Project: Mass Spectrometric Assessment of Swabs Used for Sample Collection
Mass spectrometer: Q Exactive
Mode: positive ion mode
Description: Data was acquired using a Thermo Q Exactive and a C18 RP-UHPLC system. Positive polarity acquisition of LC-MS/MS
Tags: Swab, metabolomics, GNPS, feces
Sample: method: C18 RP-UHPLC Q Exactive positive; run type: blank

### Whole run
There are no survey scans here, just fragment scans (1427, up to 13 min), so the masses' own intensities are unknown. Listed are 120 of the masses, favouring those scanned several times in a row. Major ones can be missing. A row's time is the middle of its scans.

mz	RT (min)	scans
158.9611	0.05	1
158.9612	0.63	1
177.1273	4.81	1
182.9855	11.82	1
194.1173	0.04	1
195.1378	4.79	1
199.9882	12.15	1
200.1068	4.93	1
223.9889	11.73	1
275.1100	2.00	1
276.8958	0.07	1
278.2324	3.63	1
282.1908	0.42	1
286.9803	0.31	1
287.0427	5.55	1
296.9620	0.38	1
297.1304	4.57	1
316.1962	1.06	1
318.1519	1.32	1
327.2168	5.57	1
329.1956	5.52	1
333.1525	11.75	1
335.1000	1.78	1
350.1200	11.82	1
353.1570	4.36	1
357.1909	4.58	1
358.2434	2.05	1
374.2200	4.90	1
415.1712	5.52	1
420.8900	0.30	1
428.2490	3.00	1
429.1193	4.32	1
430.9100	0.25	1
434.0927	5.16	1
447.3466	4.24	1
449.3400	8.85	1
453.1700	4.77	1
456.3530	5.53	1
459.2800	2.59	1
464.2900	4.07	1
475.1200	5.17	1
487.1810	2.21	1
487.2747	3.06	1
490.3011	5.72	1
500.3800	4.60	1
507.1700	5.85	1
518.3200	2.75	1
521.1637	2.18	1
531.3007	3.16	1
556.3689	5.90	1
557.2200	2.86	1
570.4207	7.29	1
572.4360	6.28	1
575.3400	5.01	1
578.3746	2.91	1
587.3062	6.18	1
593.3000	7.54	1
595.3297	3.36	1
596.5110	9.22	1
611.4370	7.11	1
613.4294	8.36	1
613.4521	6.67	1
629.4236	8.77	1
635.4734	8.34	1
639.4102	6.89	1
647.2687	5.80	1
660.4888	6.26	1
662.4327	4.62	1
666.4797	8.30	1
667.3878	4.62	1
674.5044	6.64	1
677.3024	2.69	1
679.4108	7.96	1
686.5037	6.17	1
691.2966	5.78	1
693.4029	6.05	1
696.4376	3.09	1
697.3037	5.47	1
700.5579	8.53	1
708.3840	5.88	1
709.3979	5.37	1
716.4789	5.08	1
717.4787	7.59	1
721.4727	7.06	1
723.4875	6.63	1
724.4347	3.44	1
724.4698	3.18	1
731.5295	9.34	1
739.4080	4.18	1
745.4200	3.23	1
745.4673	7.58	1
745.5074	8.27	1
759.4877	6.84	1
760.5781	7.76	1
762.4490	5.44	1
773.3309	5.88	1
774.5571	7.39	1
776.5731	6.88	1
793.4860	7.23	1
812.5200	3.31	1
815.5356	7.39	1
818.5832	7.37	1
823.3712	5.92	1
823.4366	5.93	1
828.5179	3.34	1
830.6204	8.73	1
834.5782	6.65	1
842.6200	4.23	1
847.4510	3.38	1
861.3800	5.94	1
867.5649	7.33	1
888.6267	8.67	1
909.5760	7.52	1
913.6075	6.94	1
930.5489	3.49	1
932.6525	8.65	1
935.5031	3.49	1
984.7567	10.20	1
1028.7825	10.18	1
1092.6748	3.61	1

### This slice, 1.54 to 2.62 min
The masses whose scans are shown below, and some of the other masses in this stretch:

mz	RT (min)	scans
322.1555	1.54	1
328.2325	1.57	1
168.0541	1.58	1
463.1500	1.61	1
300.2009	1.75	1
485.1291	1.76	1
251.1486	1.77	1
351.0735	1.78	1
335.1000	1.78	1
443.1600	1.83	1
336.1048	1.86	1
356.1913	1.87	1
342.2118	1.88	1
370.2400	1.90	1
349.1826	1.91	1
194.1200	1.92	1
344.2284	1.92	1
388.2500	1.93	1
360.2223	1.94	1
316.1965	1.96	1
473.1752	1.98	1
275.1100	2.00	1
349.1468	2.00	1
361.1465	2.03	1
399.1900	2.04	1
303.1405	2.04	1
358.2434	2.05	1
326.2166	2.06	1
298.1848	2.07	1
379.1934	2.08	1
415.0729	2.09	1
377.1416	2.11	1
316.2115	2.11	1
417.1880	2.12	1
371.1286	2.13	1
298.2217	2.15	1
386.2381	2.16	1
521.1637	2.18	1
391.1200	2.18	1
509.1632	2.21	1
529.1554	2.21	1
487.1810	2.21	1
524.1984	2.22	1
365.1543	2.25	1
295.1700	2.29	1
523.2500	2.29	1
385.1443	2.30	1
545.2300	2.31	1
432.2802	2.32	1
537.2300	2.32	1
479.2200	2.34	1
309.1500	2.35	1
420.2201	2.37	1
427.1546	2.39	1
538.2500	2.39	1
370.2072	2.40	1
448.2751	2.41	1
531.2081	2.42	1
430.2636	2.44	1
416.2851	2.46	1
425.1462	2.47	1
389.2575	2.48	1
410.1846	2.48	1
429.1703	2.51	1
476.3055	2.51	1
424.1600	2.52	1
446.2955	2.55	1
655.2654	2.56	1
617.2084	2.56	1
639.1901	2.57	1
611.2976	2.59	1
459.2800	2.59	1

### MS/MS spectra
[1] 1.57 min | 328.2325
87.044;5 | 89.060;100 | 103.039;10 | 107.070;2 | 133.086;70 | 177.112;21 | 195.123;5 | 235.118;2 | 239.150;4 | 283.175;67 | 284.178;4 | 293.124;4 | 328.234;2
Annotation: [M+NH4]+ of C14H30O7; best candidate, uncertain: CCOCCOCCOCCOCCOCCOCCO. Likely class: Organooxygen compounds.
Ranked candidates for C14H30O7 [M+NH4]+: CCOCCOCCOCCOCCOCCOCCO 0.62; something else 0.38
Peaks: 87.044 = C4H7O2+; 89.060 = C4H9O2+; 103.039 = C4H7O3+; 195.123 = C8H19O5+; 283.175 = C12H27O7+; 328.234 = C14H34NO7+ (precursor)

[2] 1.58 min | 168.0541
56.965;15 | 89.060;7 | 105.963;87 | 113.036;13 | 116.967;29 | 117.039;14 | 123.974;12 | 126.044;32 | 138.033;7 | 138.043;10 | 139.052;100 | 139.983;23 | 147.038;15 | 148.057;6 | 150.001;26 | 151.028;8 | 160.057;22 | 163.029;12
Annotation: Mass differences fit C2H2O to 126.044. Low-mass fragments fit 89.060 C4H9O2+.

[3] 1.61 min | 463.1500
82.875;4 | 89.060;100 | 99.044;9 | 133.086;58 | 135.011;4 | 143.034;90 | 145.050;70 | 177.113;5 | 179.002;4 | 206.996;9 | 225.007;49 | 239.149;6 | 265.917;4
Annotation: [M+H]+ of C16H30O13S; a weak lead is O=C(O)CC(C(=O)OCCOCCOCCOCCOCCOCCO)S(=O)(=O)O or something close to it.
Ranked candidates for C16H30O13S [M+H]+: O=C(O)CC(C(=O)OCCOCCOCCOCCOCCOCCO)S(=O)(=O)O 0.32; O=C(CC(C(=O)O)S(=O)(=O)O)OCCOCCOCCOCCOCCOCCO (in silico) 0.03; something else 0.65
Peaks: 89.060 = C4H9O2+; 99.044 = C5H7O2+; 135.011 = C4H7O3S+; 143.034 = C6H7O4+; 145.050 = C6H9O4+; 179.002 = C5H7O5S+; 206.996 = C6H7O6S+; 225.007 = C6H9O7S+; 239.149 = C10H23O6+

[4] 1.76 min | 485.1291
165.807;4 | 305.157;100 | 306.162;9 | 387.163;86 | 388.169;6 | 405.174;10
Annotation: Mass differences fit SO3 to 405.174. Tentative formulas, best first: C22H29O8S2+ 0.18.

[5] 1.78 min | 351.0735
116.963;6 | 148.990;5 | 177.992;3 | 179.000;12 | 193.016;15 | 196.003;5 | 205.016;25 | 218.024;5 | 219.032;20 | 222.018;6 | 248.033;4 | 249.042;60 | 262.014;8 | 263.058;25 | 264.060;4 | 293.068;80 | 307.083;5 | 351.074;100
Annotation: Reads as iron adduct ion (FeC12H23O8+).

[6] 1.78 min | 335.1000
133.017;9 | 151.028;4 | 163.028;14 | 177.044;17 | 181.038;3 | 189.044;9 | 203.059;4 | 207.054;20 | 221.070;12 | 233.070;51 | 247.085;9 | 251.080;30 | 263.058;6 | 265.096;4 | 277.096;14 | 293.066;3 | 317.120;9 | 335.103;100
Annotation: Reads as metal adduct ion.

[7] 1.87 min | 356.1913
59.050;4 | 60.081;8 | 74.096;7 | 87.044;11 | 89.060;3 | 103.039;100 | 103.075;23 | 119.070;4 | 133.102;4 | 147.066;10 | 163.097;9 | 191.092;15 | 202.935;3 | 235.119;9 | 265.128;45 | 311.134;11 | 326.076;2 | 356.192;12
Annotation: [M+NH4]+ of C14H26O9; best candidate, uncertain: CCOC(=O)COCCOCCOCCOCCOCC(=O)O. Likely class: Carboxylic acids and derivatives.
Ranked candidates for C14H26O9 [M+NH4]+: CCOC(=O)COCCOCCOCCOCCOCC(=O)O 0.70; something else 0.30
Peaks: 59.050 = C3H7O+; 87.044 = C4H7O2+; 103.039 = C4H7O3+; 103.075 = C5H11O2+; 147.066 = C6H11O4+; 163.097 = C7H15O4+; 191.092 = C8H15O5+; 235.119 = C10H19O6+; 265.128 = C11H21O7+; 311.134 = C12H23O9+; 356.192 = C14H30NO9+ (precursor)

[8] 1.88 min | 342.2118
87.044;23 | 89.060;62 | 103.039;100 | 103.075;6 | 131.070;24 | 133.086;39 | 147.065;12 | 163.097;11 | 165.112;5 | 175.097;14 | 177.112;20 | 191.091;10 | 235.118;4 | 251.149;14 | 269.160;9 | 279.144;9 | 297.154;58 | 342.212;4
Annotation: [M+NH4]+ of C14H28O8; a weak lead is CCOC(=O)COCCOCCOCCOCCOCCO or something close to it.
Ranked candidates for C14H28O8 [M+NH4]+: CCOC(=O)COCCOCCOCCOCCOCCO 0.42; something else 0.58
Peaks: 87.044 = C4H7O2+; 89.060 = C4H9O2+; 103.039 = C4H7O3+; 103.075 = C5H11O2+; 131.070 = C6H11O3+; 147.065 = C6H11O4+; 163.097 = C7H15O4+; 165.112 = C7H17O4+; 175.097 = C8H15O4+; 251.149 = C11H23O6+; 269.160 = C11H25O7+; 279.144 = C12H23O7+; 297.154 = C12H25O8+; 342.212 = C14H32NO8+ (precursor)

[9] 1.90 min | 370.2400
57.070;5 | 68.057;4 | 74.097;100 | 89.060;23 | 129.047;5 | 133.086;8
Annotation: Low-mass fragments fit 89.060 C4H9O2+, 74.097 C4H12N+. Commonly read as 89.060 (polyethylene glycol unit), though other structures fit. Tentative formulas, best first: C20H36NO3S+ 0.46.

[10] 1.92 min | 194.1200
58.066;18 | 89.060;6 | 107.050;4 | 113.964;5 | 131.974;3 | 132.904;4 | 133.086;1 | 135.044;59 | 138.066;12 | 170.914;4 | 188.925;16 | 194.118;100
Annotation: Low-mass fragments fit 89.060 C4H9O2+, 58.066 C3H8N+.

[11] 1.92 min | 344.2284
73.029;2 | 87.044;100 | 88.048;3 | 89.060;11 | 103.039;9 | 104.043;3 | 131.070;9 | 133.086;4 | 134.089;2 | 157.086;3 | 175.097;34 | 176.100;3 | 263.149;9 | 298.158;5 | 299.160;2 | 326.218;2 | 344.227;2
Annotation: [M+NH4]+ of C14H30O8; best candidate, uncertain: heptaethylene glycol, OCCOCCOCCOCCOCCOCCOCCO.
Ranked candidates for C14H30O8 [M+NH4]+: heptaethylene glycol, OCCOCCOCCOCCOCCOCCOCCO 0.66; something else 0.34
Peaks: 87.044 = C4H7O2+; 89.060 = C4H9O2+; 103.039 = C4H7O3+; 131.070 = C6H11O3+; 175.097 = C8H15O4+; 263.149 = C12H23O6+; 344.227 = C14H34NO8+ (precursor)

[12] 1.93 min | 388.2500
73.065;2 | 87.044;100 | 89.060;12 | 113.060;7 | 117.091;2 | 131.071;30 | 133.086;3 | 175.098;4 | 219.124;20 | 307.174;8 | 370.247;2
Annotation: Low-mass fragments fit 89.060 C4H9O2+, 87.044 C4H7O2+. Tentative formulas, best first: C20H38NO4S+ 0.19; C23H34NO4+ 0.11.

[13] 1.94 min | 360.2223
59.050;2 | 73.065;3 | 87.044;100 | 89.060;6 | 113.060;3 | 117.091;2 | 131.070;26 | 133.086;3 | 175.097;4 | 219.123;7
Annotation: Ion formula probably C14H34NO9+. This ion alone may not settle the call.
Peaks: 87.044 = C4H7O2+; 89.060 = C4H9O2+; 131.070 = C6H11O3+

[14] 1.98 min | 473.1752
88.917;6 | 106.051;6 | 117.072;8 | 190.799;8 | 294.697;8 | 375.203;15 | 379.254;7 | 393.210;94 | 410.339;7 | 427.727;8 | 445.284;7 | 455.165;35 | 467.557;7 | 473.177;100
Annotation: Likely formula C16H35O12P ([M+Na]+, ion C16H35NaO12P+). Likely class: Organic phosphoric acids and derivatives. This ion alone may not settle the call.
Peaks: 393.210 = C16H34NaO9+; 455.165 = C16H33NaO11P+; 473.177 = C16H35NaO12P+ (precursor)

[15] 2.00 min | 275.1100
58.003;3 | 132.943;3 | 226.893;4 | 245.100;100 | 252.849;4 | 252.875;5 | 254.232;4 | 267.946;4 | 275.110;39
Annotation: Mass differences fit CH2O to 245.100. Tentative formulas, best first: C16H19O2S+ 0.20.

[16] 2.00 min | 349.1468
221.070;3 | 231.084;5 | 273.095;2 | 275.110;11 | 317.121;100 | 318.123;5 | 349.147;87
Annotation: Likely formula C13H26O9 ([M+Na]+, ion C13H26NaO9+).
Peaks: 231.084 = C8H16NaO6+; 275.110 = C10H20NaO7+; 317.121 = C12H22NaO8+; 349.147 = C13H26NaO9+ (precursor)

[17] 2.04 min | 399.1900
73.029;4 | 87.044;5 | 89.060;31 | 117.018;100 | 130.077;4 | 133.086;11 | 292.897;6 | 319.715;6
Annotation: Low-mass fragments fit 89.060 C4H9O2+. Commonly read as 89.060 (polyethylene glycol unit), though other structures fit. Tentative formulas, best first: C22H27N2O5+ 0.17.

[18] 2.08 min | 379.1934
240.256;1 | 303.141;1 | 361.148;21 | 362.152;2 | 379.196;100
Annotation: Composition C15H32NaO9+; not identified further. This ion alone may not settle the call.

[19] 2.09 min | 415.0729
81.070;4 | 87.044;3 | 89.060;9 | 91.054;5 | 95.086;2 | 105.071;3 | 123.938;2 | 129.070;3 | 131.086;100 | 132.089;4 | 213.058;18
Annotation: Low-mass fragments fit 131.086 C10H11+, 91.054 C7H7+, 89.060 C4H9O2+. Tentative formulas, best first: C14H15N4O11+ 0.20.

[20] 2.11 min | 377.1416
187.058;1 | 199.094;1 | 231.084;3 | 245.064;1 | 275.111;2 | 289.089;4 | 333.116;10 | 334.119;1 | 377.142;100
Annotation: Ion formula probably C14H26NaO10+.
Peaks: 187.058 = C6H12NaO5+; 199.094 = C8H16NaO4+; 231.084 = C8H16NaO6+; 245.064 = C8H14NaO7+; 275.111 = C10H20NaO7+; 289.089 = C10H18NaO8+; 333.116 = C12H22NaO9+; 377.142 = C14H26NaO10+ (precursor)

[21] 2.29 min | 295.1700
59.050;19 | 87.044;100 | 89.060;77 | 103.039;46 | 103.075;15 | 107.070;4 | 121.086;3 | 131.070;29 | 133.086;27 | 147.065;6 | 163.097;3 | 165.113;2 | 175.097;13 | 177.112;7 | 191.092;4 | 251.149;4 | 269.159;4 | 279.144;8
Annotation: Low-mass fragments fit 103.039 C4H7O3+, 89.060 C4H9O2+, 87.044 C4H7O2+, 59.050 C3H7O+. Commonly read as 89.060 (polyethylene glycol unit), though other structures fit.

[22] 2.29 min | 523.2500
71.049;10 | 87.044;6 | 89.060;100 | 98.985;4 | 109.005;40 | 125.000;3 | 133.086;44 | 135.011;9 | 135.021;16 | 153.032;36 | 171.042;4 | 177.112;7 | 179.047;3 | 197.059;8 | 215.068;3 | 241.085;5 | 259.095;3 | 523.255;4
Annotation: Ion formula probably C20H44O13P+.
Peaks: 71.049 = C4H7O+; 87.044 = C4H7O2+; 89.060 = C4H9O2+; 109.005 = C2H6O3P+; 135.021 = C4H8O3P+; 153.032 = C4H10O4P+; 197.059 = C13H9O2+; 523.255 = C20H44O13P+ (precursor)

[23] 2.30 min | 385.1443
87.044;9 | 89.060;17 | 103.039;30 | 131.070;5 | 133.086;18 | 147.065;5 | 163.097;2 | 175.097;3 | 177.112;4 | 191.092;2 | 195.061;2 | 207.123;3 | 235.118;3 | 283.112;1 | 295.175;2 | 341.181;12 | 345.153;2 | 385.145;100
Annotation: Reads as magnesium adduct ion (MgC15H25N2O8+).

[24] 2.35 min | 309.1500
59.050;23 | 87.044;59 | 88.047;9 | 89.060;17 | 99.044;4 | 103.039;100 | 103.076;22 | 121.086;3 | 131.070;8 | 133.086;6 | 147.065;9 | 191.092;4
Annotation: Low-mass fragments fit 103.039 C4H7O3+, 89.060 C4H9O2+, 87.044 C4H7O2+, 59.050 C3H7O+. Commonly read as 89.060 (polyethylene glycol unit), though other structures fit. Tentative formulas, best first: C20H21O3+ 0.14.

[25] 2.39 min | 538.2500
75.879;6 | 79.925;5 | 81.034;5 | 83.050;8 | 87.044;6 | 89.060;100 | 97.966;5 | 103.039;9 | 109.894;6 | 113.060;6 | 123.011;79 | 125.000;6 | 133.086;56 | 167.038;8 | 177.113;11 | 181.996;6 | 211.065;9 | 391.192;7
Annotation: Low-mass fragments fit 103.039 C4H7O3+, 89.060 C4H9O2+, 87.044 C4H7O2+, 83.050 C5H7O+, 81.034 C5H5O+. Commonly read as 89.060 (polyethylene glycol unit), though other structures fit.

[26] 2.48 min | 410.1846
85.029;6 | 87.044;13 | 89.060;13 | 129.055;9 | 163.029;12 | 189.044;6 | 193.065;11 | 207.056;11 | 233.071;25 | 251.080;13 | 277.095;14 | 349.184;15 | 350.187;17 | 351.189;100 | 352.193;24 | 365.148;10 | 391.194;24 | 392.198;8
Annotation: Low-mass fragments fit 89.060 C4H9O2+, 87.044 C4H7O2+, 85.029 C4H5O2+.

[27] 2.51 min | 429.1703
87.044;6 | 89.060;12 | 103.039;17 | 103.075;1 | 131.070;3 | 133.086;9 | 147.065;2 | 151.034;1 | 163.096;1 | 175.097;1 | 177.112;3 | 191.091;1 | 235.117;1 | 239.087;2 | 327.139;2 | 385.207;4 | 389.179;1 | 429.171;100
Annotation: Low-mass fragments fit 103.039 C4H7O3+, 89.060 C4H9O2+, 87.044 C4H7O2+. Commonly read as 89.060 (polyethylene glycol unit), though other structures fit. Tentative formulas, best first: C15H29N2O12+ 0.16.

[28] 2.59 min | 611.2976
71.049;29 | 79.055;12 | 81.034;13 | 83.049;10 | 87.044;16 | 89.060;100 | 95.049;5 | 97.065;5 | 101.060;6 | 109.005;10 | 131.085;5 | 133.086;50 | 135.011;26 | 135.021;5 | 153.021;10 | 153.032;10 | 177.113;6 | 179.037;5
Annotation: Low-mass fragments fit 89.060 C4H9O2+, 87.044 C4H7O2+, 79.055 C6H7+. Commonly read as 89.060 (polyethylene glycol unit), though other structures fit.

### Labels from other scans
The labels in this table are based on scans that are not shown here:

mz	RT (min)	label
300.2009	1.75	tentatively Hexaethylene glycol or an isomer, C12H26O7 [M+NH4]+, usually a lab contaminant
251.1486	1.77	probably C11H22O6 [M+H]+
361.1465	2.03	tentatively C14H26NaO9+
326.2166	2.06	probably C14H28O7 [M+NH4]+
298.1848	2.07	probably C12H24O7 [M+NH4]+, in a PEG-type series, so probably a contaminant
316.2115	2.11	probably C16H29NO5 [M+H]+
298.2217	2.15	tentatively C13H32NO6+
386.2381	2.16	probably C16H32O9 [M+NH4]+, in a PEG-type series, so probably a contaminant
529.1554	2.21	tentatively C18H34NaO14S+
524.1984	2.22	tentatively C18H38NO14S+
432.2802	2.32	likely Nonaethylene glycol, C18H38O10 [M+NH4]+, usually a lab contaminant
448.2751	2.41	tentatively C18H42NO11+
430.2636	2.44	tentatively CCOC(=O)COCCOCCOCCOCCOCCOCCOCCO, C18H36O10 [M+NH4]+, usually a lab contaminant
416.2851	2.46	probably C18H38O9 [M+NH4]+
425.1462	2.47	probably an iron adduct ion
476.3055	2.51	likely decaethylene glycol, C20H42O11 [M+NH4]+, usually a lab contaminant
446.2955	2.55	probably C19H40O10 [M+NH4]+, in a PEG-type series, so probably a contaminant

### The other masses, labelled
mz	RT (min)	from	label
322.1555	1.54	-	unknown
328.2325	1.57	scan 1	tentatively CCOCCOCCOCCOCCOCCOCCO, C14H30O7 [M+NH4]+, usually a lab contaminant
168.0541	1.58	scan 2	unknown
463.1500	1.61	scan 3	tentatively O=C(O)CC(C(=O)OCCOCCOCCOCCOCCOCCO)S(=O)(=O)O or an isomer, C16H30O13S [M+H]+, usually a lab contaminant
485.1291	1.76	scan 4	unknown
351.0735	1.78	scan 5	probably an iron adduct ion
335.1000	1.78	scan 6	probably a metal adduct ion
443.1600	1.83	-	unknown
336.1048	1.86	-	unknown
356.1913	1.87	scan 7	tentatively CCOC(=O)COCCOCCOCCOCCOCC(=O)O, C14H26O9 [M+NH4]+, usually a lab contaminant
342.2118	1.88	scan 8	tentatively CCOC(=O)COCCOCCOCCOCCOCCO or an isomer, C14H28O8 [M+NH4]+, usually a lab contaminant
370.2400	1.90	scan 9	unknown
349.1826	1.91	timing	probably [M+Na]+ of the molecule that gives 344.2284 (tentatively heptaethylene glycol), usually a lab contaminant
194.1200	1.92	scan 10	unknown
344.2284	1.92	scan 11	tentatively heptaethylene glycol, C14H30O8 [M+NH4]+, usually a lab contaminant
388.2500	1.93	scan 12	unknown
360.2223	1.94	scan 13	tentatively C14H34NO9+
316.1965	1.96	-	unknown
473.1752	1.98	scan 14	probably C16H35O12P [M+Na]+
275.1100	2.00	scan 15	unknown
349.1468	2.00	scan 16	probably C13H26O9 [M+Na]+
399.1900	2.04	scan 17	unknown
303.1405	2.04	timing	probably [M+Na]+ of the molecule that gives 298.1848 (C12H24O7), in a PEG-type series, so probably a contaminant
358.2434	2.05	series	probably an ethoxylated polymer, one of a series with steps of C2H4O
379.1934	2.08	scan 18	probably C15H32NaO9+, in a PEG-type series, so probably a contaminant
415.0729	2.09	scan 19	unknown
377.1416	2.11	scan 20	tentatively C14H26NaO10+
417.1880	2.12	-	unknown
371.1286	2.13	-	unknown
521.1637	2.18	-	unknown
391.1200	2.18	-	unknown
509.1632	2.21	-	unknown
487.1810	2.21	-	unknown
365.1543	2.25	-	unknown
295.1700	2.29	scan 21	unknown
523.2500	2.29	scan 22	tentatively C20H44O13P+
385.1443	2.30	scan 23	probably a magnesium adduct ion
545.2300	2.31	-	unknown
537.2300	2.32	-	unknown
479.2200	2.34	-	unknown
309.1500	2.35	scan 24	unknown
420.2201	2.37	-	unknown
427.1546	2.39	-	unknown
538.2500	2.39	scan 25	unknown
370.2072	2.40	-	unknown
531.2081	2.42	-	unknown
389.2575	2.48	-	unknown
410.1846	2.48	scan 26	unknown
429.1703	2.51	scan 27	unknown
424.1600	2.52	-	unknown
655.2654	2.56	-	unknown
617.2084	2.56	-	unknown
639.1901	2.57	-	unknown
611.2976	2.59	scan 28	unknown
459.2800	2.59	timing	probably [M+H]+ of the molecule that gives 476.3055 (likely decaethylene glycol), usually a lab contaminant

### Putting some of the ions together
- At 1.92 min, 2 masses probably come from one molecule, tentatively heptaethylene glycol (C14H30O8), usually a lab contaminant: 344.2284 [M+NH4]+ and 349.1826 [M+Na]+.
- At 2.07 min, 2 masses probably come from one molecule, C12H24O7, in a PEG-type series, so probably a contaminant: 298.1848 [M+NH4]+ and 303.1405 [M+Na]+.
- At 2.51 min, 2 masses probably come from one molecule, likely decaethylene glycol (C20H42O11), usually a lab contaminant: 476.3055 [M+NH4]+ and 459.2800 [M+H]+.